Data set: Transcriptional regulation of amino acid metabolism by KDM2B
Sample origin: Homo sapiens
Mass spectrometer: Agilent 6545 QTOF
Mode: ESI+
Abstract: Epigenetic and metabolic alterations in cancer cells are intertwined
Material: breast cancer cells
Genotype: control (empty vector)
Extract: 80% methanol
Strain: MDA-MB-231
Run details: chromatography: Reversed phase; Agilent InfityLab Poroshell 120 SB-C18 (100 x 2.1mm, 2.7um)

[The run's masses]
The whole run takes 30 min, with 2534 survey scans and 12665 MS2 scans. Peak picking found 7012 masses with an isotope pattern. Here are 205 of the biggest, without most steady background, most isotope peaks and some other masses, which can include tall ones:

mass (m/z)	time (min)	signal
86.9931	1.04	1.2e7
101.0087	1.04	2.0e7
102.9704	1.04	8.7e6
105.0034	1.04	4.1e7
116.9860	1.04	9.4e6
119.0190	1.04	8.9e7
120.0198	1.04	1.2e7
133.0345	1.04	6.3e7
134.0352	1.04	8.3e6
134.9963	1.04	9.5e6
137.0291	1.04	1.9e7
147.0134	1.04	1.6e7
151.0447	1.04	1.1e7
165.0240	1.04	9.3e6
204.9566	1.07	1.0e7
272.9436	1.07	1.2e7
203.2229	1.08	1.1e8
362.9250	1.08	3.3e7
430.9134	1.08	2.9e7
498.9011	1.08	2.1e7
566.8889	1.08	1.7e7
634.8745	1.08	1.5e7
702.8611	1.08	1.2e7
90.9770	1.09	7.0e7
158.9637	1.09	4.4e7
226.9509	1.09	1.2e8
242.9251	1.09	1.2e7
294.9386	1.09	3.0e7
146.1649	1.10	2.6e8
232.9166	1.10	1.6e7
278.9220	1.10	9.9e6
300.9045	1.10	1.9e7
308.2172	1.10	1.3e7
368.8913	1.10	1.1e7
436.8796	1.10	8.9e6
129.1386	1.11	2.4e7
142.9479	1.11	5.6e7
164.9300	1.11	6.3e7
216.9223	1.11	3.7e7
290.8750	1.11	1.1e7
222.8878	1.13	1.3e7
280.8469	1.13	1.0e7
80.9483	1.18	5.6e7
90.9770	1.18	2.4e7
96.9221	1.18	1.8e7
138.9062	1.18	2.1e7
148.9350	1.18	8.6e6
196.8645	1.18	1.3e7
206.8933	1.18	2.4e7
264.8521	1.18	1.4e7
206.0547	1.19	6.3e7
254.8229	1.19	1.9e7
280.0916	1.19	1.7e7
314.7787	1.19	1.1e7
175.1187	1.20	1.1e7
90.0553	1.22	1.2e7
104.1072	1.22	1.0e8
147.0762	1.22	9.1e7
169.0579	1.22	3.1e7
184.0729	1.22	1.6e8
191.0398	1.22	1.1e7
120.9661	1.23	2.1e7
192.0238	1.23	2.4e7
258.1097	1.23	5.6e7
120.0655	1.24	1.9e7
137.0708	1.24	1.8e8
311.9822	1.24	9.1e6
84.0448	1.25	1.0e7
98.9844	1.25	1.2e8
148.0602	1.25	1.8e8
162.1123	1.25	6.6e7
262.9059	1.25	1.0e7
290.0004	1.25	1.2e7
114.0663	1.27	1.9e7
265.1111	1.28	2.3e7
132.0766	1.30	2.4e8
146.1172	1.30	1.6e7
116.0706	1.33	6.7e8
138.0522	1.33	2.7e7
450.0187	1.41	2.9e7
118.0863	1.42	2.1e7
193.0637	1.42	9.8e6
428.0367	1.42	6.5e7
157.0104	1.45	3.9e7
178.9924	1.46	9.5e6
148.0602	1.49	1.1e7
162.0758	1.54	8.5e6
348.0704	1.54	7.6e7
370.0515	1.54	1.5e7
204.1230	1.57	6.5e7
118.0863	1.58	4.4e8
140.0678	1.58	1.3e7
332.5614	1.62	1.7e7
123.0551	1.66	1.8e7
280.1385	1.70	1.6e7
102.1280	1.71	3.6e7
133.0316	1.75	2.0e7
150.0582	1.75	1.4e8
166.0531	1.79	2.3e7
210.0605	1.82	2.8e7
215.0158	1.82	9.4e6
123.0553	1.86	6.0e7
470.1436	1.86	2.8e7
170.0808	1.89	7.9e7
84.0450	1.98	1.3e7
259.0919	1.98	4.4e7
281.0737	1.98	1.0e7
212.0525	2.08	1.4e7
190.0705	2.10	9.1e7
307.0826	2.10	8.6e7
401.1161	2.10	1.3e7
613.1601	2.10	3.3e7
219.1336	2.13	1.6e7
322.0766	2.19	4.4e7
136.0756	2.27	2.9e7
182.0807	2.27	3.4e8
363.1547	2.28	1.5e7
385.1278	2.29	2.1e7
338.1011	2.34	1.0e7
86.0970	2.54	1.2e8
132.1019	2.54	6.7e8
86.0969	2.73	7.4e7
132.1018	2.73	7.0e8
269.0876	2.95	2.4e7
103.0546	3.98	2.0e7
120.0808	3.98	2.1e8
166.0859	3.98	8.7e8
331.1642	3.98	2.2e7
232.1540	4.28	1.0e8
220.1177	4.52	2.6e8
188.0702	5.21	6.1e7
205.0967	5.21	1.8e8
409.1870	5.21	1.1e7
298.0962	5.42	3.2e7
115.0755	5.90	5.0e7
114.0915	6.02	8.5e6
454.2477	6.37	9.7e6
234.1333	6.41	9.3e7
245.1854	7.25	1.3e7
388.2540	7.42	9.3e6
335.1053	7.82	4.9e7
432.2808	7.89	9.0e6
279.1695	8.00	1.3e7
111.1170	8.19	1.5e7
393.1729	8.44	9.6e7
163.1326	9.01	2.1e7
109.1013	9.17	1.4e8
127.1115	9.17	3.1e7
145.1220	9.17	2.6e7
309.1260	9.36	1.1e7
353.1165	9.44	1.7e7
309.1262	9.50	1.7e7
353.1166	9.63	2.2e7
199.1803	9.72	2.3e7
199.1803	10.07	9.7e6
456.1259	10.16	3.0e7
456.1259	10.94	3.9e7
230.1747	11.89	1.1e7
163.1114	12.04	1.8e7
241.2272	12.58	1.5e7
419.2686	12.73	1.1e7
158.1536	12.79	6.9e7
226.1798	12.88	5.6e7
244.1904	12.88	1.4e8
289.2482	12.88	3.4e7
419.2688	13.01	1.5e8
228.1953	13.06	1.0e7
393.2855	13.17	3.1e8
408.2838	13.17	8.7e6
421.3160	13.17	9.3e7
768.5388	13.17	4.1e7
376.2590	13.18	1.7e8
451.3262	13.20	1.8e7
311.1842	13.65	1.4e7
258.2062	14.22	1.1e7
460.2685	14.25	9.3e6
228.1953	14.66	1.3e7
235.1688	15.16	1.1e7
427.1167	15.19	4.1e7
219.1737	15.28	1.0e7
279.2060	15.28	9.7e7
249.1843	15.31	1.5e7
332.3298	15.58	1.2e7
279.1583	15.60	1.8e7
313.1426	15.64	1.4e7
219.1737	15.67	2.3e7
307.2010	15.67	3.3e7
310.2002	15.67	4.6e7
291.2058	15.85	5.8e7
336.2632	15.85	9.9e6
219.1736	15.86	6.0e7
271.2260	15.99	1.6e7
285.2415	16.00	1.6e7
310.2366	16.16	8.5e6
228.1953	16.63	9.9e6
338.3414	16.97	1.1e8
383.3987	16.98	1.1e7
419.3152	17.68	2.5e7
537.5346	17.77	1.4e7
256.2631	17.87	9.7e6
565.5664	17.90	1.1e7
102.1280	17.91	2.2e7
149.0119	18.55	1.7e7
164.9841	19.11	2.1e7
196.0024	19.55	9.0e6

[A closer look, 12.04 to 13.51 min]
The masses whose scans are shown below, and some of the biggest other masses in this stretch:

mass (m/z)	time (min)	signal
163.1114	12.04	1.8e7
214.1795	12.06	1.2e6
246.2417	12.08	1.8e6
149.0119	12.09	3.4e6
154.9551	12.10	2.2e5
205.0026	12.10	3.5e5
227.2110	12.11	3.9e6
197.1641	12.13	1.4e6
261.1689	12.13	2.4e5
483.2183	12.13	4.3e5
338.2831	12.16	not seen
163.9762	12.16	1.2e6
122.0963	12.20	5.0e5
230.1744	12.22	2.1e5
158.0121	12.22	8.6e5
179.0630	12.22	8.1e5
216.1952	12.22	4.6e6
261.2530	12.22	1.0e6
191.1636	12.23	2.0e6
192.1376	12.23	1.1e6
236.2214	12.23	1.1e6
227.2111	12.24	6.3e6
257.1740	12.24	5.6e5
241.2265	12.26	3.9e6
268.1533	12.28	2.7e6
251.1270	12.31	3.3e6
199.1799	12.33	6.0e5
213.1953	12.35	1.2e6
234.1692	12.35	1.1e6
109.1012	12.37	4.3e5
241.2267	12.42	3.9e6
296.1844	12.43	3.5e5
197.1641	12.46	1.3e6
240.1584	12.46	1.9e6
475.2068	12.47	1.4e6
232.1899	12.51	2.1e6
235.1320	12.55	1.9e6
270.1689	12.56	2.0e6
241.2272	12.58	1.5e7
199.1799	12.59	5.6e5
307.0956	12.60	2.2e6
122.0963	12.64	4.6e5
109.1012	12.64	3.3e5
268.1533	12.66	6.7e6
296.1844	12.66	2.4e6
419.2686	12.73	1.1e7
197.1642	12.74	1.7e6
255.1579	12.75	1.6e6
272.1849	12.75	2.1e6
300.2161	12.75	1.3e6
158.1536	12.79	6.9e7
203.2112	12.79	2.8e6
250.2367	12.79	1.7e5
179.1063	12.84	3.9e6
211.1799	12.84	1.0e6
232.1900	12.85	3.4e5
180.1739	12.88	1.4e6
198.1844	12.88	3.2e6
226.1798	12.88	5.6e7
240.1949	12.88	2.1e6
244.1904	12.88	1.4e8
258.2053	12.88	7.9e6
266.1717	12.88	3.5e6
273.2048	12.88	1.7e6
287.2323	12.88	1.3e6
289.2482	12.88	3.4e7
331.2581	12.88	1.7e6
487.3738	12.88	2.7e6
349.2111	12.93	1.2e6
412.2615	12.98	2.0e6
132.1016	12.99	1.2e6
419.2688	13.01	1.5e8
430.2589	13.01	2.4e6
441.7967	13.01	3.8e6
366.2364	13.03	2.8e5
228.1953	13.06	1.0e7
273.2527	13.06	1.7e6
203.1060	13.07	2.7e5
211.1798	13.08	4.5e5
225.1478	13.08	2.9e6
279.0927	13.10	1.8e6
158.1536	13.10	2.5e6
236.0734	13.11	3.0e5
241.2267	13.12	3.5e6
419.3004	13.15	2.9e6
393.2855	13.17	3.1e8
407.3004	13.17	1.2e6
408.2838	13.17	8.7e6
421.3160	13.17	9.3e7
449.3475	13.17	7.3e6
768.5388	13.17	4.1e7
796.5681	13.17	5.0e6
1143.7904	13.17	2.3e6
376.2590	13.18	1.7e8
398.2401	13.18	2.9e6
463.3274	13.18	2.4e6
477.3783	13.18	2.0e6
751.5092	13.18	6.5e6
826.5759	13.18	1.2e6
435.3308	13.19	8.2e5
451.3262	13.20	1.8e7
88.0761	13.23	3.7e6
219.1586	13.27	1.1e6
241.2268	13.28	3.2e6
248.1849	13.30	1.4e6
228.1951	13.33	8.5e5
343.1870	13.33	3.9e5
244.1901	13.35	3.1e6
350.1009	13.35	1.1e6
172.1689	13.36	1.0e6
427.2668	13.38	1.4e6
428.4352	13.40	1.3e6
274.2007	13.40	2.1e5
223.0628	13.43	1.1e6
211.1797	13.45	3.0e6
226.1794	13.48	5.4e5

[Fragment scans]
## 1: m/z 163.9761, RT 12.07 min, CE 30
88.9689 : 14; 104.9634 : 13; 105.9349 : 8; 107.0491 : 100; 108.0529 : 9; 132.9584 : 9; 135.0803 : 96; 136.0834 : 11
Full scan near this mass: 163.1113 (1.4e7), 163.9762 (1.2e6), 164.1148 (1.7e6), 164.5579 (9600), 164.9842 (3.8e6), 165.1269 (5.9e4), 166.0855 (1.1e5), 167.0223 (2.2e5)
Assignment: Reads as inorganic or metal-containing ion. The spectrum may be mixed.

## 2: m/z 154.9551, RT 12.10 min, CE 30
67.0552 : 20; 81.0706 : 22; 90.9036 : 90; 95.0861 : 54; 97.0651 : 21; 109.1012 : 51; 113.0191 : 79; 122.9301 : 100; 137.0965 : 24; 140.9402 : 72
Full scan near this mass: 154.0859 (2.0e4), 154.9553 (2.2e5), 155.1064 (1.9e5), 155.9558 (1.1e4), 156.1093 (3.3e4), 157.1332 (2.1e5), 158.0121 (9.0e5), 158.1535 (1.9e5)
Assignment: Precursor loses CH4O to 122.9301.

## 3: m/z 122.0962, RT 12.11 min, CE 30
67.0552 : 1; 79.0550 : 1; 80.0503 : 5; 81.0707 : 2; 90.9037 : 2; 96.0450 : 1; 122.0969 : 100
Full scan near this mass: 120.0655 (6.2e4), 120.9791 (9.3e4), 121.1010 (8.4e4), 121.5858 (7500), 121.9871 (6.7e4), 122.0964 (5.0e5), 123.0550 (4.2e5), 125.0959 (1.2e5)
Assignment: Peaks explained: 81.0707 C6H9+, 80.0503 C5H6N+, 79.0550 C6H7+, 67.0552 C5H7+. Composition C8H12N+; not identified further.

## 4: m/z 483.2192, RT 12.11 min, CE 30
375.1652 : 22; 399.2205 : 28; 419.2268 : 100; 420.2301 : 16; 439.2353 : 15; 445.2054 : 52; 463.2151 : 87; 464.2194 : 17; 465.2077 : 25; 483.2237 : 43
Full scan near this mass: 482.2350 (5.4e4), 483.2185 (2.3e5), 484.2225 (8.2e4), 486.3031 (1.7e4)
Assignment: Precursor loses HF to 463.2151. Ion formula probably C26H29F2N4O3+.
Chance of each structure for C26H28F2N4O3 [M+H]+:
- CC1CN(c2c(F)c(NCc3ccccc3)c3c(=O)c(C(=O)O)cn(C4CC4)c3c2F)CC(C)N1 (0.16)
- none of these (0.84)

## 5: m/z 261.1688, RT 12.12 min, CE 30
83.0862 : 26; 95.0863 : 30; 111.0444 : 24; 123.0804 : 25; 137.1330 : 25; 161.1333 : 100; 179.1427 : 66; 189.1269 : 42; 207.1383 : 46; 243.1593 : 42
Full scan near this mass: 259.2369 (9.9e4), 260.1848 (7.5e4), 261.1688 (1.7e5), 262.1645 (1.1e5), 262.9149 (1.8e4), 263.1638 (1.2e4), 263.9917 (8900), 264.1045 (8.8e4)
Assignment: Precursor loses H2O to 243.1593, 3 H2O to 207.1383. Fragment formulas: 243.1593 C13H23O4+, 207.1383 C13H19O2+, 179.1427 C12H19O+, 161.1333 C12H17+. [M+H]+ of C13H24O5; a weak lead is 3-hydroxytridecanedioic acid, O=C(O)CCCCCCCCCC(O)CC(=O)O or something close to it.
Chance of each structure for C13H24O5 [M+H]+:
- 3-hydroxytridecanedioic acid, O=C(O)CCCCCCCCCC(O)CC(=O)O (0.38)
- 2-hydroxytridecanedioic acid, O=C(O)CCCCCCCCCCC(O)C(=O)O (0.04)
- none of these (0.58)

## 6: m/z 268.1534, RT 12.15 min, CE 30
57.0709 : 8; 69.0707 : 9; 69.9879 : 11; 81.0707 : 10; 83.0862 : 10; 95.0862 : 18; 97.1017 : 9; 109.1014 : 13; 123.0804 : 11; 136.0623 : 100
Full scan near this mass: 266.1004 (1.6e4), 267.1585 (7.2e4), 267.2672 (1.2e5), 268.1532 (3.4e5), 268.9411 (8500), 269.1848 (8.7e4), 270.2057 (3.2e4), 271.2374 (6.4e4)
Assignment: Fragment formulas: 123.0804 C8H11O+, 109.1014 C8H13+, 95.0862 C7H11+, 83.0862 C6H11+, 81.0707 C6H9+, 69.0707 C5H9+. Ion formula probably C14H22NO4+. Much of the strong signal is not assigned to this ion.

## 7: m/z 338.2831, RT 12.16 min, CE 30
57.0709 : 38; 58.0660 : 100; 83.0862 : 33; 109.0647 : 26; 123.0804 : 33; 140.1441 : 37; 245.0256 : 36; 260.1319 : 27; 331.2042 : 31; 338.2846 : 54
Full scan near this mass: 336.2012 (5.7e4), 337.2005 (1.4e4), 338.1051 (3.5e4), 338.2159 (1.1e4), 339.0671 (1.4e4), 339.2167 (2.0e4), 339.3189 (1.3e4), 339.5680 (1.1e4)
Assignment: Small ions: 140.1441 C9H18N+, 83.0862 C6H11+.

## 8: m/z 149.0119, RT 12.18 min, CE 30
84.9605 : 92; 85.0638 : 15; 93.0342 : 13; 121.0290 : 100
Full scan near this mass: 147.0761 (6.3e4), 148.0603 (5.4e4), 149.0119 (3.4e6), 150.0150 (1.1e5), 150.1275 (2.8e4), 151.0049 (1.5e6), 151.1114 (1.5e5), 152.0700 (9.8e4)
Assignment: Reads as inorganic or metal-containing ion. A better scan would help confirm this.

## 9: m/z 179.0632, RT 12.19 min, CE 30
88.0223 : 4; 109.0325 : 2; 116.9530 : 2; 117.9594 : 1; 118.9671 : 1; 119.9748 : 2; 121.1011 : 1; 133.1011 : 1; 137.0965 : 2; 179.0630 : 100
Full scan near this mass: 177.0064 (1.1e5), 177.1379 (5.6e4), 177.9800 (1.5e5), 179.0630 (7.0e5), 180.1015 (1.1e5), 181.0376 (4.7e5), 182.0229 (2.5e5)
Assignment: No confident match or formula.

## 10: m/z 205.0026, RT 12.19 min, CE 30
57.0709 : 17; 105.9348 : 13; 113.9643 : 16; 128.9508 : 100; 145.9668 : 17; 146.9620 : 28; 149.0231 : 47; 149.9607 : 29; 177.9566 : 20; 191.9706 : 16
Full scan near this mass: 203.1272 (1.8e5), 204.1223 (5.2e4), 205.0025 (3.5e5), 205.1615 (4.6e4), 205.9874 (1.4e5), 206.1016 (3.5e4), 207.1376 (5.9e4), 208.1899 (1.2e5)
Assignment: Reads as inorganic or metal-containing ion.

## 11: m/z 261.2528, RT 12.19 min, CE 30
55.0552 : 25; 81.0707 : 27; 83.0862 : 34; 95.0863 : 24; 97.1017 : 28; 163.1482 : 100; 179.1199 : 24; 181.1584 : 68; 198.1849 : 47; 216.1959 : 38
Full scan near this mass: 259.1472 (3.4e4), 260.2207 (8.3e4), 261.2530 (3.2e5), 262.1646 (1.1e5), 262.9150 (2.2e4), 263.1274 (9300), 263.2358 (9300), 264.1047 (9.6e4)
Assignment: Precursor loses C2H7N to 216.1959.

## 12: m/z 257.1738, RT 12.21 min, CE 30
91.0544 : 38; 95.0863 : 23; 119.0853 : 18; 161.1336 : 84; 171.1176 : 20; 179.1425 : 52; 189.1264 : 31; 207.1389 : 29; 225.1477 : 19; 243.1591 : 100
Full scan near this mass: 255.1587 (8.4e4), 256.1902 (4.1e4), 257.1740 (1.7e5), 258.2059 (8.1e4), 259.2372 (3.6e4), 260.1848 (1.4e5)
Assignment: Assigned product ions: 243.1591 C13H23O4+, 207.1389 C13H19O2+, 161.1336 C12H17+, 91.0544 C7H7+. A weak lead: FA 13:2;O2 methyl ester, C14H24O4, [M+H]+.

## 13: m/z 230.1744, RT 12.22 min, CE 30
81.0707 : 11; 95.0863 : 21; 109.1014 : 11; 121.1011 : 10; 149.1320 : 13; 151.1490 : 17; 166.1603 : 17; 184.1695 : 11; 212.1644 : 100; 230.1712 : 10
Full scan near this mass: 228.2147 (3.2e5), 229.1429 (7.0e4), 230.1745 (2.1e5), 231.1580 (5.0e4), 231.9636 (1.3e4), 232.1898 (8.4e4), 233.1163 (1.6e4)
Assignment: Assigned product ions: 212.1644 C12H22NO2+, 151.1490 C11H19+, 95.0863 C7H11+. Composition C12H24NO3+; not identified further.

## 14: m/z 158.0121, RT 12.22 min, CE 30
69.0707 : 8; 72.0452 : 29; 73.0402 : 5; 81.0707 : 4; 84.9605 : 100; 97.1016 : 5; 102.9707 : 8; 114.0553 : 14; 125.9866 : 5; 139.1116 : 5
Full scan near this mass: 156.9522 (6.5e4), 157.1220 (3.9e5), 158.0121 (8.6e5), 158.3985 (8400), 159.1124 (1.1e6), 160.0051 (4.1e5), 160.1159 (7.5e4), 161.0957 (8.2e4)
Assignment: Not annotated.

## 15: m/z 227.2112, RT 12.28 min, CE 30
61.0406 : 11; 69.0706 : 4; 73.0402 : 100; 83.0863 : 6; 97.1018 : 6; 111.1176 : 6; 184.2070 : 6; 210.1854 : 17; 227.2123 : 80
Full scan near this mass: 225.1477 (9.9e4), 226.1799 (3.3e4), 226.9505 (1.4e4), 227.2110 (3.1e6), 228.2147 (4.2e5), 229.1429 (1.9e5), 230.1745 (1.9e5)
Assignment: Peaks explained: 210.1854 C13H24NO+, 184.2070 C12H26N+, 111.1176 C8H15+, 97.1018 C7H13+, 83.0863 C6H11+, 73.0402 C2H5N2O+. Likely formula C13H26N2O ([M+H]+, ion C13H27N2O+).

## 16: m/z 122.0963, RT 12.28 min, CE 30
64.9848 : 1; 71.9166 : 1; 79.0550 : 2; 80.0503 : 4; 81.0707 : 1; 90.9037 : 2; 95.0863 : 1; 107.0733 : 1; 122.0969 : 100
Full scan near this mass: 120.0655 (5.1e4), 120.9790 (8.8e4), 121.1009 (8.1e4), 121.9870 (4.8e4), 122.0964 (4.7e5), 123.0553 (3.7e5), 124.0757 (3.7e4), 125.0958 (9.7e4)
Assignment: Assigned product ions: 81.0707 C6H9+, 80.0503 C5H6N+, 79.0550 C6H7+. Composition C8H12N+; not identified further.

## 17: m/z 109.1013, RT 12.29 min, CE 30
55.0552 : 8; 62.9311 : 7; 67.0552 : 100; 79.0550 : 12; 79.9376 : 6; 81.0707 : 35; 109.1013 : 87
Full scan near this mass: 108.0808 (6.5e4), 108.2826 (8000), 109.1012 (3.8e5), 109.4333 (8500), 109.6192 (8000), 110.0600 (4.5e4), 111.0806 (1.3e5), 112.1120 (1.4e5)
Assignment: Composition C8H13+; not identified further.

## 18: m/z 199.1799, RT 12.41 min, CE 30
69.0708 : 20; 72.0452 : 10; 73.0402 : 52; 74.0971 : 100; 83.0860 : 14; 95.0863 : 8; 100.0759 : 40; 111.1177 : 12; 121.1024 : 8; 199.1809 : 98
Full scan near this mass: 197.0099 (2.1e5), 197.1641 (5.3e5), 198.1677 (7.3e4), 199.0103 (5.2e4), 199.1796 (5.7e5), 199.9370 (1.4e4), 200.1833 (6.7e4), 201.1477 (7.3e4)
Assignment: Fragment formulas: 100.0759 C5H10NO+, 74.0971 C4H12N+, 73.0402 C2H5N2O+, 69.0708 C5H9+. Likely formula C11H22N2O ([M+H]+, ion C11H23N2O+).
Chance of each structure for C11H22N2O [M+H]+:
- 3-cyclohexyl-1,1-diethylurea, CCN(CC)C(=O)NC1CCCCC1 (0.10)
- none of these (0.90)

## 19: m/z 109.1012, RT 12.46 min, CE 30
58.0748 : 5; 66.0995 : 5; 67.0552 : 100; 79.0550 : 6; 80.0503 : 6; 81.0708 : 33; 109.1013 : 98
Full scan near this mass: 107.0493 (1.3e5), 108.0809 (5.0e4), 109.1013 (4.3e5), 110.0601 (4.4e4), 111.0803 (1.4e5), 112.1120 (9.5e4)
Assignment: Fragments: 81.0708 C6H9+, 79.0550 C6H7+, 67.0552 C5H7+. Composition C8H13+; not identified further.

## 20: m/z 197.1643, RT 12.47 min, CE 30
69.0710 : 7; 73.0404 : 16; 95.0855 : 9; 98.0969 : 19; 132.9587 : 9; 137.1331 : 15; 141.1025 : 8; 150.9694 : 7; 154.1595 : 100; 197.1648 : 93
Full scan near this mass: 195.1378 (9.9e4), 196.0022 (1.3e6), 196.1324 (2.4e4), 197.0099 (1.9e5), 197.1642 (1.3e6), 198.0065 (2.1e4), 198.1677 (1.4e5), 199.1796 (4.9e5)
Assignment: Assigned product ions: 154.1595 C10H20N+, 98.0969 C6H12N+, 73.0404 C2H5N2O+. Likely formula C11H20N2O ([M+H]+, ion C11H21N2O+).

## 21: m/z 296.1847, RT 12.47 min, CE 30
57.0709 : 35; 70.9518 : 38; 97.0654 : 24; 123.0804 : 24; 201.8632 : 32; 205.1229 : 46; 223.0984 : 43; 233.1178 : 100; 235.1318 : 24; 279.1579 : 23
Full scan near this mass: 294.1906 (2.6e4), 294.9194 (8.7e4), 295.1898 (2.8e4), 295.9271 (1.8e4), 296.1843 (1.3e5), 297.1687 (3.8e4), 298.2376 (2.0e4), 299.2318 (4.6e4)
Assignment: Fragment formulas: 233.1178 C14H17O3+, 205.1229 C13H17O2+, 97.0654 C6H9O+, 57.0709 C4H9+. Composition C16H26NO4+; not identified further.

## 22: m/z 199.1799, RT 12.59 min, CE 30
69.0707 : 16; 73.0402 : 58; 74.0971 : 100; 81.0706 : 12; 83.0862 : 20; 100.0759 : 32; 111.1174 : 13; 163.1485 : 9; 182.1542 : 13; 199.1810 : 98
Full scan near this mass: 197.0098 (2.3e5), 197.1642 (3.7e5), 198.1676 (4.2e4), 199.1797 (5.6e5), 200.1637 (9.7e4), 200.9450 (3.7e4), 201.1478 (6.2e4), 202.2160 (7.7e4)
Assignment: Fragments: 100.0759 C5H10NO+, 83.0862 C6H11+, 74.0971 C4H12N+, 73.0402 C2H5N2O+. Likely formula C11H22N2O ([M+H]+, ion C11H23N2O+).
Chance of each structure for C11H22N2O [M+H]+:
- 3-cyclohexyl-1,1-diethylurea, CCN(CC)C(=O)NC1CCCCC1 (0.10)
- none of these (0.90)

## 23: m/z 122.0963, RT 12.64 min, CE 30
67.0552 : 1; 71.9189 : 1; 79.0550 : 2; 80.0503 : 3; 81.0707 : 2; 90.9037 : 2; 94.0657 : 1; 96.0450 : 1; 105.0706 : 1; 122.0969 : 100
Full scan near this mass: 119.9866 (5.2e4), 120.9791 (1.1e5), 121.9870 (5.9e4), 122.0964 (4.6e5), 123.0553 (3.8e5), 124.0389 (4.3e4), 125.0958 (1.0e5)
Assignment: Assigned product ions: 81.0707 C6H9+, 80.0503 C5H6N+, 79.0550 C6H7+, 67.0552 C5H7+. Composition C8H12N+; not identified further.

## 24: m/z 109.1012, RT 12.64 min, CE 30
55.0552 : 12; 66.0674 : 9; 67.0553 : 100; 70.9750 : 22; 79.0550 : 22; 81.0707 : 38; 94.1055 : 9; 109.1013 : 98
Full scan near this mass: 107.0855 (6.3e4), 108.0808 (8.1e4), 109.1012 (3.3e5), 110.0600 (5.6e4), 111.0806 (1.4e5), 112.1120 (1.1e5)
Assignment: Assigned product ions: 81.0707 C6H9+, 79.0550 C6H7+, 67.0553 C5H7+, 55.0552 C4H7+. Composition C8H13+; not identified further.

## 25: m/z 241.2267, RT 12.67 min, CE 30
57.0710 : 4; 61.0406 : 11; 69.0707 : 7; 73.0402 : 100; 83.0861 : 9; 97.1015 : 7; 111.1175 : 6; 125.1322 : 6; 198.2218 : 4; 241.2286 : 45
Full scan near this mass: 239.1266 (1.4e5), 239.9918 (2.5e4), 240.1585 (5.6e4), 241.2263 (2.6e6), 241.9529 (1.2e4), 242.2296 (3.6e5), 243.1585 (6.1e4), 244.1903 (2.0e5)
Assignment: Assigned product ions: 125.1322 C9H17+, 111.1175 C8H15+, 97.1015 C7H13+, 83.0861 C6H11+, 73.0402 C2H5N2O+, 69.0707 C5H9+. Likely formula C14H28N2O ([M+H]+, ion C14H29N2O+).
Chance of each structure for C14H28N2O [M+H]+:
- 4-undecylimidazolidin-2-one, CCCCCCCCCCCC1CNC(=O)N1 (0.08)
- 5,5-dipentyl-1,3-diazinan-2-one, CCCCCC1(CCCCC)CNC(=O)NC1 (0.07)
- 4,5,6-tri(propan-2-yl)-1,3-diazepan-2-one, CC(C)C1CNC(=O)NC(C(C)C)C1C(C)C (0.04)
- CCCCCC1(CCCCC)CCNC(=O)N1 (in silico) (0.03)
- none of these (0.78)

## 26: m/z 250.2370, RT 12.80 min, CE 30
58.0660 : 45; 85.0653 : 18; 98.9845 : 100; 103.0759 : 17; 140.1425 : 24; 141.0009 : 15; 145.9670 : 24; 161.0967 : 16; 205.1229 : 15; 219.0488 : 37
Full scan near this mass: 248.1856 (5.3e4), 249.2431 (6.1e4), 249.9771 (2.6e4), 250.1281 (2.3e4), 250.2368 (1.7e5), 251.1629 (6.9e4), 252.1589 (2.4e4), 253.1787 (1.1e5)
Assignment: Unknown.

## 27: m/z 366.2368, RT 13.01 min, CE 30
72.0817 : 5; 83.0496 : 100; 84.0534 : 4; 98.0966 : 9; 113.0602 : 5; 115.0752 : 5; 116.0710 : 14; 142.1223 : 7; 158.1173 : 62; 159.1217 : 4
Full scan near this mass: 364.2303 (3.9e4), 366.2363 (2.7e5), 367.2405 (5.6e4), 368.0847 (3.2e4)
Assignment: Ion formula probably C19H32N3O4+. This ion alone may not settle the call.

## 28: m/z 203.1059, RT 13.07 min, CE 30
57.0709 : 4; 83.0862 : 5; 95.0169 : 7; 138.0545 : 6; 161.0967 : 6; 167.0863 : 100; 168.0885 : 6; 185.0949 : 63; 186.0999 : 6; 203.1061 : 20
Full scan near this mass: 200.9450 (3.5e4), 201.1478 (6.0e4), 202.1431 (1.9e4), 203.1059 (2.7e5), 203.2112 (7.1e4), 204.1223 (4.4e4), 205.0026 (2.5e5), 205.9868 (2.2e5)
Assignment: Precursor loses 2 H2O to 167.0863. Peaks explained: 167.0863 C13H11+, 161.0967 C11H13O+, 83.0862 C6H11+. Likely formula C13H14O2 ([M+H]+, ion C13H15O2+).

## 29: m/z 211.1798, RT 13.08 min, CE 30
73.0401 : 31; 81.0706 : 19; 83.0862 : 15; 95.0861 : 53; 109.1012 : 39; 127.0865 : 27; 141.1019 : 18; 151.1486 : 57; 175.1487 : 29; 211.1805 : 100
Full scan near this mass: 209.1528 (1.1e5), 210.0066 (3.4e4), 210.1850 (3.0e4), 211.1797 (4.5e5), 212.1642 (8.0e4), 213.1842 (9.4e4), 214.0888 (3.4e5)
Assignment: Assigned product ions: 151.1486 C11H19+, 127.0865 C6H11N2O+, 109.1012 C8H13+, 95.0861 C7H11+, 81.0706 C6H9+, 73.0401 C2H5N2O+. Likely formula C12H22N2O ([M+H]+, ion C12H23N2O+).

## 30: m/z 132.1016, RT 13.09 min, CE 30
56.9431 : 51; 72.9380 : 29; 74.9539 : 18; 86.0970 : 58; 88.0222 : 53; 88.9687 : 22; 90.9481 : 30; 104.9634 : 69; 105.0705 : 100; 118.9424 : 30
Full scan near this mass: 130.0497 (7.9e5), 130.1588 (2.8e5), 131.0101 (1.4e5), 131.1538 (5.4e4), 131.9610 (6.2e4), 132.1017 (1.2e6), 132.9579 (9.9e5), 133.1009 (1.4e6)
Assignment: Precursor loses CH2O2 to 86.0970. Composition C6H14NO2+; not identified further. Much of the strong signal is not assigned to this ion.

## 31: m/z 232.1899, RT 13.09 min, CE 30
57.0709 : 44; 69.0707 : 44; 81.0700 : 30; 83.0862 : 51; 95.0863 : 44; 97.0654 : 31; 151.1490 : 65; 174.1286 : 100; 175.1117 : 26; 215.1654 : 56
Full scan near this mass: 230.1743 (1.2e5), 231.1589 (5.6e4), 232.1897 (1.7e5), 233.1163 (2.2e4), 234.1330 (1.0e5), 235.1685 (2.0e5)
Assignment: Precursor loses NH3 to 215.1654. Small ions: 83.0862 C6H11+.

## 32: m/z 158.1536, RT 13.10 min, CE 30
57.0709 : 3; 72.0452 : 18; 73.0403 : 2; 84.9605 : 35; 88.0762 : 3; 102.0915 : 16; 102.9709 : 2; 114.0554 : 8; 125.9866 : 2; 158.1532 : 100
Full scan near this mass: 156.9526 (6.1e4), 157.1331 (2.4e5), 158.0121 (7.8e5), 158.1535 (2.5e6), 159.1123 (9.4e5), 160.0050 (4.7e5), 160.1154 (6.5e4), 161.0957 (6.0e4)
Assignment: Precursor loses C4H8 to 102.0915. Assigned product ions: 102.0915 C5H12NO+, 88.0762 C4H10NO+, 72.0452 C3H6NO+. Likely formula C9H19NO ([M+H]+, ion C9H20NO+).

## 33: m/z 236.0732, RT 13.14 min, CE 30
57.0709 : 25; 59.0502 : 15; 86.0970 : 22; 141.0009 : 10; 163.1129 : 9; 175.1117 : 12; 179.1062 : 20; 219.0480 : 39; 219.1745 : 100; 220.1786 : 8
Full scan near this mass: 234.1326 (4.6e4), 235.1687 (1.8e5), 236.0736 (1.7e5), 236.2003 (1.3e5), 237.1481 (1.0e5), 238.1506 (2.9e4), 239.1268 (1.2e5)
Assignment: Precursor loses NH3 to 219.0480. Peaks explained: 219.0480 C12H11O2S+, 59.0502 C3H7O+, 57.0709 C4H9+. Ion formula probably C12H14NO2S+.

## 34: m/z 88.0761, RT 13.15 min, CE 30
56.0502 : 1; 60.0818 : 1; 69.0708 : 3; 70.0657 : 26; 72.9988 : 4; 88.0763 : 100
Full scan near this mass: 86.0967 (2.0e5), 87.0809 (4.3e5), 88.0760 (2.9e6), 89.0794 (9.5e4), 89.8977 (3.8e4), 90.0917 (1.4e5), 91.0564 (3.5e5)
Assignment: Precursor loses H2O to 70.0657. Assigned ions: 70.0657 C4H8N+, 56.0502 C3H6N+. Composition C4H10NO+; not identified further.
Chance of each structure:
- Diethanolamine, OCCNCCO as [M+H-H2O]+ (0.28)
- 1,2-dimethylaziridin-2-ol, CN1CC1(C)O as [M+H]+ (0.05)
- 2-(1-Aziridinyl)ethanol, OCCN1CC1 as [M+H]+ (0.04)
- none of these (0.63)

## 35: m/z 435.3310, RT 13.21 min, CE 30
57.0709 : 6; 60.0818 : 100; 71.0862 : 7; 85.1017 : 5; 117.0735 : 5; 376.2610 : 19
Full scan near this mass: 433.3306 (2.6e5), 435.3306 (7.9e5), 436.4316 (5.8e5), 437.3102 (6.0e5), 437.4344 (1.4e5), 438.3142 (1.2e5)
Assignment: Precursor loses C3H9N to 376.2610. Small ions: 85.1017 C6H13+, 71.0862 C5H11+.

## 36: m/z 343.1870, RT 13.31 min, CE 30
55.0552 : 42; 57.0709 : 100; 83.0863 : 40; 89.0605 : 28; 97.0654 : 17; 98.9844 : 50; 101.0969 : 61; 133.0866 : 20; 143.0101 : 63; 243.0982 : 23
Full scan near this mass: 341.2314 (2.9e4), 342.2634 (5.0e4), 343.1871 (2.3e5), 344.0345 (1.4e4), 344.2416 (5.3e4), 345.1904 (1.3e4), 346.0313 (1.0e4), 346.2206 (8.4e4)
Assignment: Peaks explained: 143.0101 C2H8O5P+, 101.0969 C6H13O+, 98.9844 H4O4P+, 83.0863 C6H11+, 57.0709 C4H9+, 55.0552 C4H7+. Likely formula C14H31O7P ([M+H]+, ion C14H32O7P+). Class: Organic phosphoric acids and derivatives.

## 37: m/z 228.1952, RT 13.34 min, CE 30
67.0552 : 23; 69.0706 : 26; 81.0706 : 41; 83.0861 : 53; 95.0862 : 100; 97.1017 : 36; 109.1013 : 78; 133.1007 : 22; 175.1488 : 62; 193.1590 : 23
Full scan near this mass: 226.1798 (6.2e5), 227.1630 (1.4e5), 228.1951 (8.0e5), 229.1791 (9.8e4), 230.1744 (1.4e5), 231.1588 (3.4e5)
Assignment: Fragment formulas: 175.1488 C13H19+, 109.1013 C8H13+, 97.1017 C7H13+, 95.0862 C7H11+, 83.0861 C6H11+, 81.0706 C6H9+. Composition C13H26NO2+; not identified further.

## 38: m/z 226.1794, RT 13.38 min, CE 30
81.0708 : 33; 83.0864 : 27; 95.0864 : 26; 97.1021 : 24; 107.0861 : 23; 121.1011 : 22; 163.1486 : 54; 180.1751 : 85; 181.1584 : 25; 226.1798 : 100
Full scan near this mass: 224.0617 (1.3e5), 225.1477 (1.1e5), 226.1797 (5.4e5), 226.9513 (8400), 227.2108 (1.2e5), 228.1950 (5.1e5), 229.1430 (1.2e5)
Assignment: Peaks explained: 181.1584 C12H21O+, 180.1751 C12H22N+, 163.1486 C12H19+, 95.0864 C7H11+, 83.0864 C6H11+, 81.0708 C6H9+. Composition C13H24NO2+; not identified further.
Chance of each structure:
- 13-amino-13-oxotridecanoic acid, NC(=O)CCCCCCCCCCCC(=O)O as [M+H-H2O]+ (in silico) (0.09)
- azacyclotetradecane-2,14-dione, O=C1CCCCCCCCCCCC(=O)N1 as [M+H]+ (0.03)
- 12-(methylamino)-12-oxododecanoic acid, CNC(=O)CCCCCCCCCCC(=O)O as [M+H-H2O]+ (0.03)
- none of these (0.85)

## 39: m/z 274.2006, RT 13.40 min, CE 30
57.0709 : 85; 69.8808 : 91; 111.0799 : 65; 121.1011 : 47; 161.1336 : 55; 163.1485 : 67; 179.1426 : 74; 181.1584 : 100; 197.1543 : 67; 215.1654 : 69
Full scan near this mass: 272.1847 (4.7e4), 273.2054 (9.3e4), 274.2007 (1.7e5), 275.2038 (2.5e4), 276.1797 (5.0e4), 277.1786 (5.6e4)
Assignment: Peaks explained: 215.1654 C12H23O3+, 181.1584 C12H21O+, 163.1485 C12H19+, 57.0709 C4H9+. Composition C14H28NO4+; not identified further.

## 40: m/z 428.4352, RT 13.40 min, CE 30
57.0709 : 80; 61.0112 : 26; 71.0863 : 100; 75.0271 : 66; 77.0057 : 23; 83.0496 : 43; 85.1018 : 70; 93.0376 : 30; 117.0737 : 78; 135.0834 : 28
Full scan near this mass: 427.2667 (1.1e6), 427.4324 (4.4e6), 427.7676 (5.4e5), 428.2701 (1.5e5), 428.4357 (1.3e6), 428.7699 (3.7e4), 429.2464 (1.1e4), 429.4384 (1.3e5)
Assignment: Small ions: 85.1018 C6H13+, 83.0496 C5H7O+.

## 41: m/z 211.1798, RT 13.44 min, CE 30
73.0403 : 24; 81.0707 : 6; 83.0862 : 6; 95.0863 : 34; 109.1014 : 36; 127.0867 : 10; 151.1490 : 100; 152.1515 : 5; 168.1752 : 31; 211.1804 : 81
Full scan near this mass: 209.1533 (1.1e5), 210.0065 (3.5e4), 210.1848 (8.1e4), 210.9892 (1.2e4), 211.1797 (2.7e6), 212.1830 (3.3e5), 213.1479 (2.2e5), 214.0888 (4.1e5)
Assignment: Composition C12H23N2O+; not identified further.

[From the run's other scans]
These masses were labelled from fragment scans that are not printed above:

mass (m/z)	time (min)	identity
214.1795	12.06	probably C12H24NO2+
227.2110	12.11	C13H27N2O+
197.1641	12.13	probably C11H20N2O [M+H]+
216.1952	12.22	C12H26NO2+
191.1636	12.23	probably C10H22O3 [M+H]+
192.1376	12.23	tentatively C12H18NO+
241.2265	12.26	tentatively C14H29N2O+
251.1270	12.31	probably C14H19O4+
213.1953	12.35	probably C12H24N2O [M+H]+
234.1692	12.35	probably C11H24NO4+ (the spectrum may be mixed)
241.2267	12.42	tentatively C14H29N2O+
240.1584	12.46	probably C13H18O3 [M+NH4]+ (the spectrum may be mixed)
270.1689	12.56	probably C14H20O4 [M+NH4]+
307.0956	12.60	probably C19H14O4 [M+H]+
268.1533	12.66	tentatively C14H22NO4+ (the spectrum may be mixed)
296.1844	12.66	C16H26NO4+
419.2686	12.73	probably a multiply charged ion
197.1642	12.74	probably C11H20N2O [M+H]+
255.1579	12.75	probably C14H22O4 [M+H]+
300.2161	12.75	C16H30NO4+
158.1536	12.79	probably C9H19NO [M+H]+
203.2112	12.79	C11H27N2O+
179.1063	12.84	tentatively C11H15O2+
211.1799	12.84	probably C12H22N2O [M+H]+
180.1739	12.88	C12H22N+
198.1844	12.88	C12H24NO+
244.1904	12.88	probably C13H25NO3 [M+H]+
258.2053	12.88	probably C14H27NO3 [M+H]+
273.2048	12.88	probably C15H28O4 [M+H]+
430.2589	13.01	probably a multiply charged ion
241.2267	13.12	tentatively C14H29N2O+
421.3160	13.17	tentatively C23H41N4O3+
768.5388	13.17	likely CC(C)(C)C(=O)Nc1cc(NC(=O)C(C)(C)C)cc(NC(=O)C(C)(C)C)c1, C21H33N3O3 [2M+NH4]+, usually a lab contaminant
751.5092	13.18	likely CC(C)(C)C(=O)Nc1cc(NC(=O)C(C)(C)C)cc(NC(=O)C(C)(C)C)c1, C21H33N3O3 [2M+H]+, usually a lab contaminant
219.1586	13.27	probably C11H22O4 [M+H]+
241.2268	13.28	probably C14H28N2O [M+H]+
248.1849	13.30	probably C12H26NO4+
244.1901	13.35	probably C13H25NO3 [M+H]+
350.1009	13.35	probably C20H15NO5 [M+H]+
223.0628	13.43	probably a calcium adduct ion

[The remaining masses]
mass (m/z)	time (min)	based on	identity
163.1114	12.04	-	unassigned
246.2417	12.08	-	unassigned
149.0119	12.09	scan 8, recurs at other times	probably an inorganic or metal-containing ion (perhaps background, or a peak's tail)
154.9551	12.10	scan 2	unassigned
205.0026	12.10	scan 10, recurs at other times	probably an inorganic or metal-containing ion (perhaps background, or a peak's tail)
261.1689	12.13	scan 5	tentatively 3-hydroxytridecanedioic acid or an isomer, C13H24O5 [M+H]+
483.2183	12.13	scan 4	tentatively C26H29F2N4O3+
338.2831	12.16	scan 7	unassigned
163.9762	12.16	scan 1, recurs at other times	probably an inorganic or metal-containing ion (perhaps background, or a peak's tail)
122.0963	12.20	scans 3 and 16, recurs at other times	C8H12N+ (perhaps background, or a peak's tail)
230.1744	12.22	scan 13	C12H24NO3+
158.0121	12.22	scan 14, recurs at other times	unassigned (perhaps background, or a peak's tail)
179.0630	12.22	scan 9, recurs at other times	unassigned (perhaps background, or a peak's tail)
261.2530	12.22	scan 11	unassigned
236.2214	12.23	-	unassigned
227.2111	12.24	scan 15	probably C13H26N2O [M+H]+
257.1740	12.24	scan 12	tentatively FA 13:2;O2 methyl ester, C14H24O4 [M+H]+
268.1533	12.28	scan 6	tentatively C14H22NO4+ (the spectrum may be mixed)
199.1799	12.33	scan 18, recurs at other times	probably C11H22N2O [M+H]+ (perhaps background, or a peak's tail)
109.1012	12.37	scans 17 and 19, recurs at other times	C8H13+ (perhaps background, or a peak's tail)
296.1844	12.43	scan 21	C16H26NO4+
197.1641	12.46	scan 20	probably C11H20N2O [M+H]+
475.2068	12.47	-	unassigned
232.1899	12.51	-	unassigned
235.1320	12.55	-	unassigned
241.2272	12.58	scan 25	probably C14H28N2O [M+H]+
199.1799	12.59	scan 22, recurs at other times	probably C11H22N2O [M+H]+ (perhaps background, or a peak's tail)
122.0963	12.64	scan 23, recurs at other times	C8H12N+ (perhaps background, or a peak's tail)
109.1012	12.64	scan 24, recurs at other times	C8H13+ (perhaps background, or a peak's tail)
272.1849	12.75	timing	probably [M+NH4]+ of the molecule that gives 255.1579 (C14H22O4)
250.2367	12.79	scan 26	unassigned
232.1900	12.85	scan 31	unassigned
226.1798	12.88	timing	probably [M+H-H2O]+ of the molecule that gives 244.1904 (C13H25NO3)
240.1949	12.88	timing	probably [M+H-H2O]+ of the molecule that gives 258.2053 (C14H27NO3)
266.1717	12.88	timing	probably [M+Na]+ of the molecule that gives 244.1904 (C13H25NO3)
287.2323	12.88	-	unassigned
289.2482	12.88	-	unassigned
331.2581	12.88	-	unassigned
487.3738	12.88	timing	probably [2M+H]+ of the molecule that gives 244.1904 (C13H25NO3)
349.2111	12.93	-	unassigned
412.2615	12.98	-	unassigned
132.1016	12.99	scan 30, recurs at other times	probably C6H14NO2+ (the spectrum may be mixed) (perhaps background, or a peak's tail)
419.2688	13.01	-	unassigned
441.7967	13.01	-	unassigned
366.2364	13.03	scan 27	tentatively C19H32N3O4+
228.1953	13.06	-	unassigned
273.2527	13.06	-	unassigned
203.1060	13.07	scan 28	probably C13H14O2 [M+H]+
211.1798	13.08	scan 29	probably C12H22N2O [M+H]+
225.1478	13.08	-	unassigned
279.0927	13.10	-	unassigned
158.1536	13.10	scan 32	probably C9H19NO [M+H]+
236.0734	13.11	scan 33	tentatively C12H14NO2S+
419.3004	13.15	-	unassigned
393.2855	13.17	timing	probably [M+NH4]+ of the molecule that gives 768.5388 (C21H33N3O3), usually a lab contaminant
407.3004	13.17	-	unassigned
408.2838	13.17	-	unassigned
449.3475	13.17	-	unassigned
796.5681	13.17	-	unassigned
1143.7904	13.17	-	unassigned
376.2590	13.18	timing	probably [M+H]+ of the molecule that gives 768.5388 (C21H33N3O3), usually a lab contaminant
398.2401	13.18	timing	probably [M+Na]+ of the molecule that gives 751.5092 (C21H33N3O3), usually a lab contaminant
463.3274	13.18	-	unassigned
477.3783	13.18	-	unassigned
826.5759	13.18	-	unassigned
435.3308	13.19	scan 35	unassigned
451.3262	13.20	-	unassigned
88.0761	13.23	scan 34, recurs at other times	C4H10NO+ (perhaps background, or a peak's tail)
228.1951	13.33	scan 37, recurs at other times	C13H26NO2+ (perhaps background, or a peak's tail)
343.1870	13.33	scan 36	probably C14H31O7P [M+H]+
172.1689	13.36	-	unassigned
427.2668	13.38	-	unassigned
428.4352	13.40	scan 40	unassigned
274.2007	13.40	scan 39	C14H28NO4+
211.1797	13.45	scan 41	C12H23N2O+
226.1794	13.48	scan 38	C13H24NO2+

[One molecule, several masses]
- At 12.75 min, 2 masses probably come from one molecule, C14H22O4: 255.1579 [M+H]+ and 272.1849 [M+NH4]+.
- At 12.88 min, 4 masses probably come from one molecule, C13H25NO3: 244.1904 [M+H]+, 266.1717 [M+Na]+, 226.1798 [M+H-H2O]+ and 487.3738 [2M+H]+.
- At 12.88 min, 2 masses probably come from one molecule, C14H27NO3: 258.2053 [M+H]+ and 240.1949 [M+H-H2O]+.
- At 13.17 min, 3 masses probably come from one molecule, likely CC(C)(C)C(=O)Nc1cc(NC(=O)C(C)(C)C)cc(NC(=O)C(C)(C)C)c1 (C21H33N3O3), usually a lab contaminant: 768.5388 [2M+NH4]+, 376.2590 [M+H]+ and 393.2855 [M+NH4]+.
- At 13.18 min, 2 masses probably come from one molecule, likely CC(C)(C)C(=O)Nc1cc(NC(=O)C(C)(C)C)cc(NC(=O)C(C)(C)C)c1 (C21H33N3O3), usually a lab contaminant: 751.5092 [2M+H]+ and 398.2401 [M+Na]+.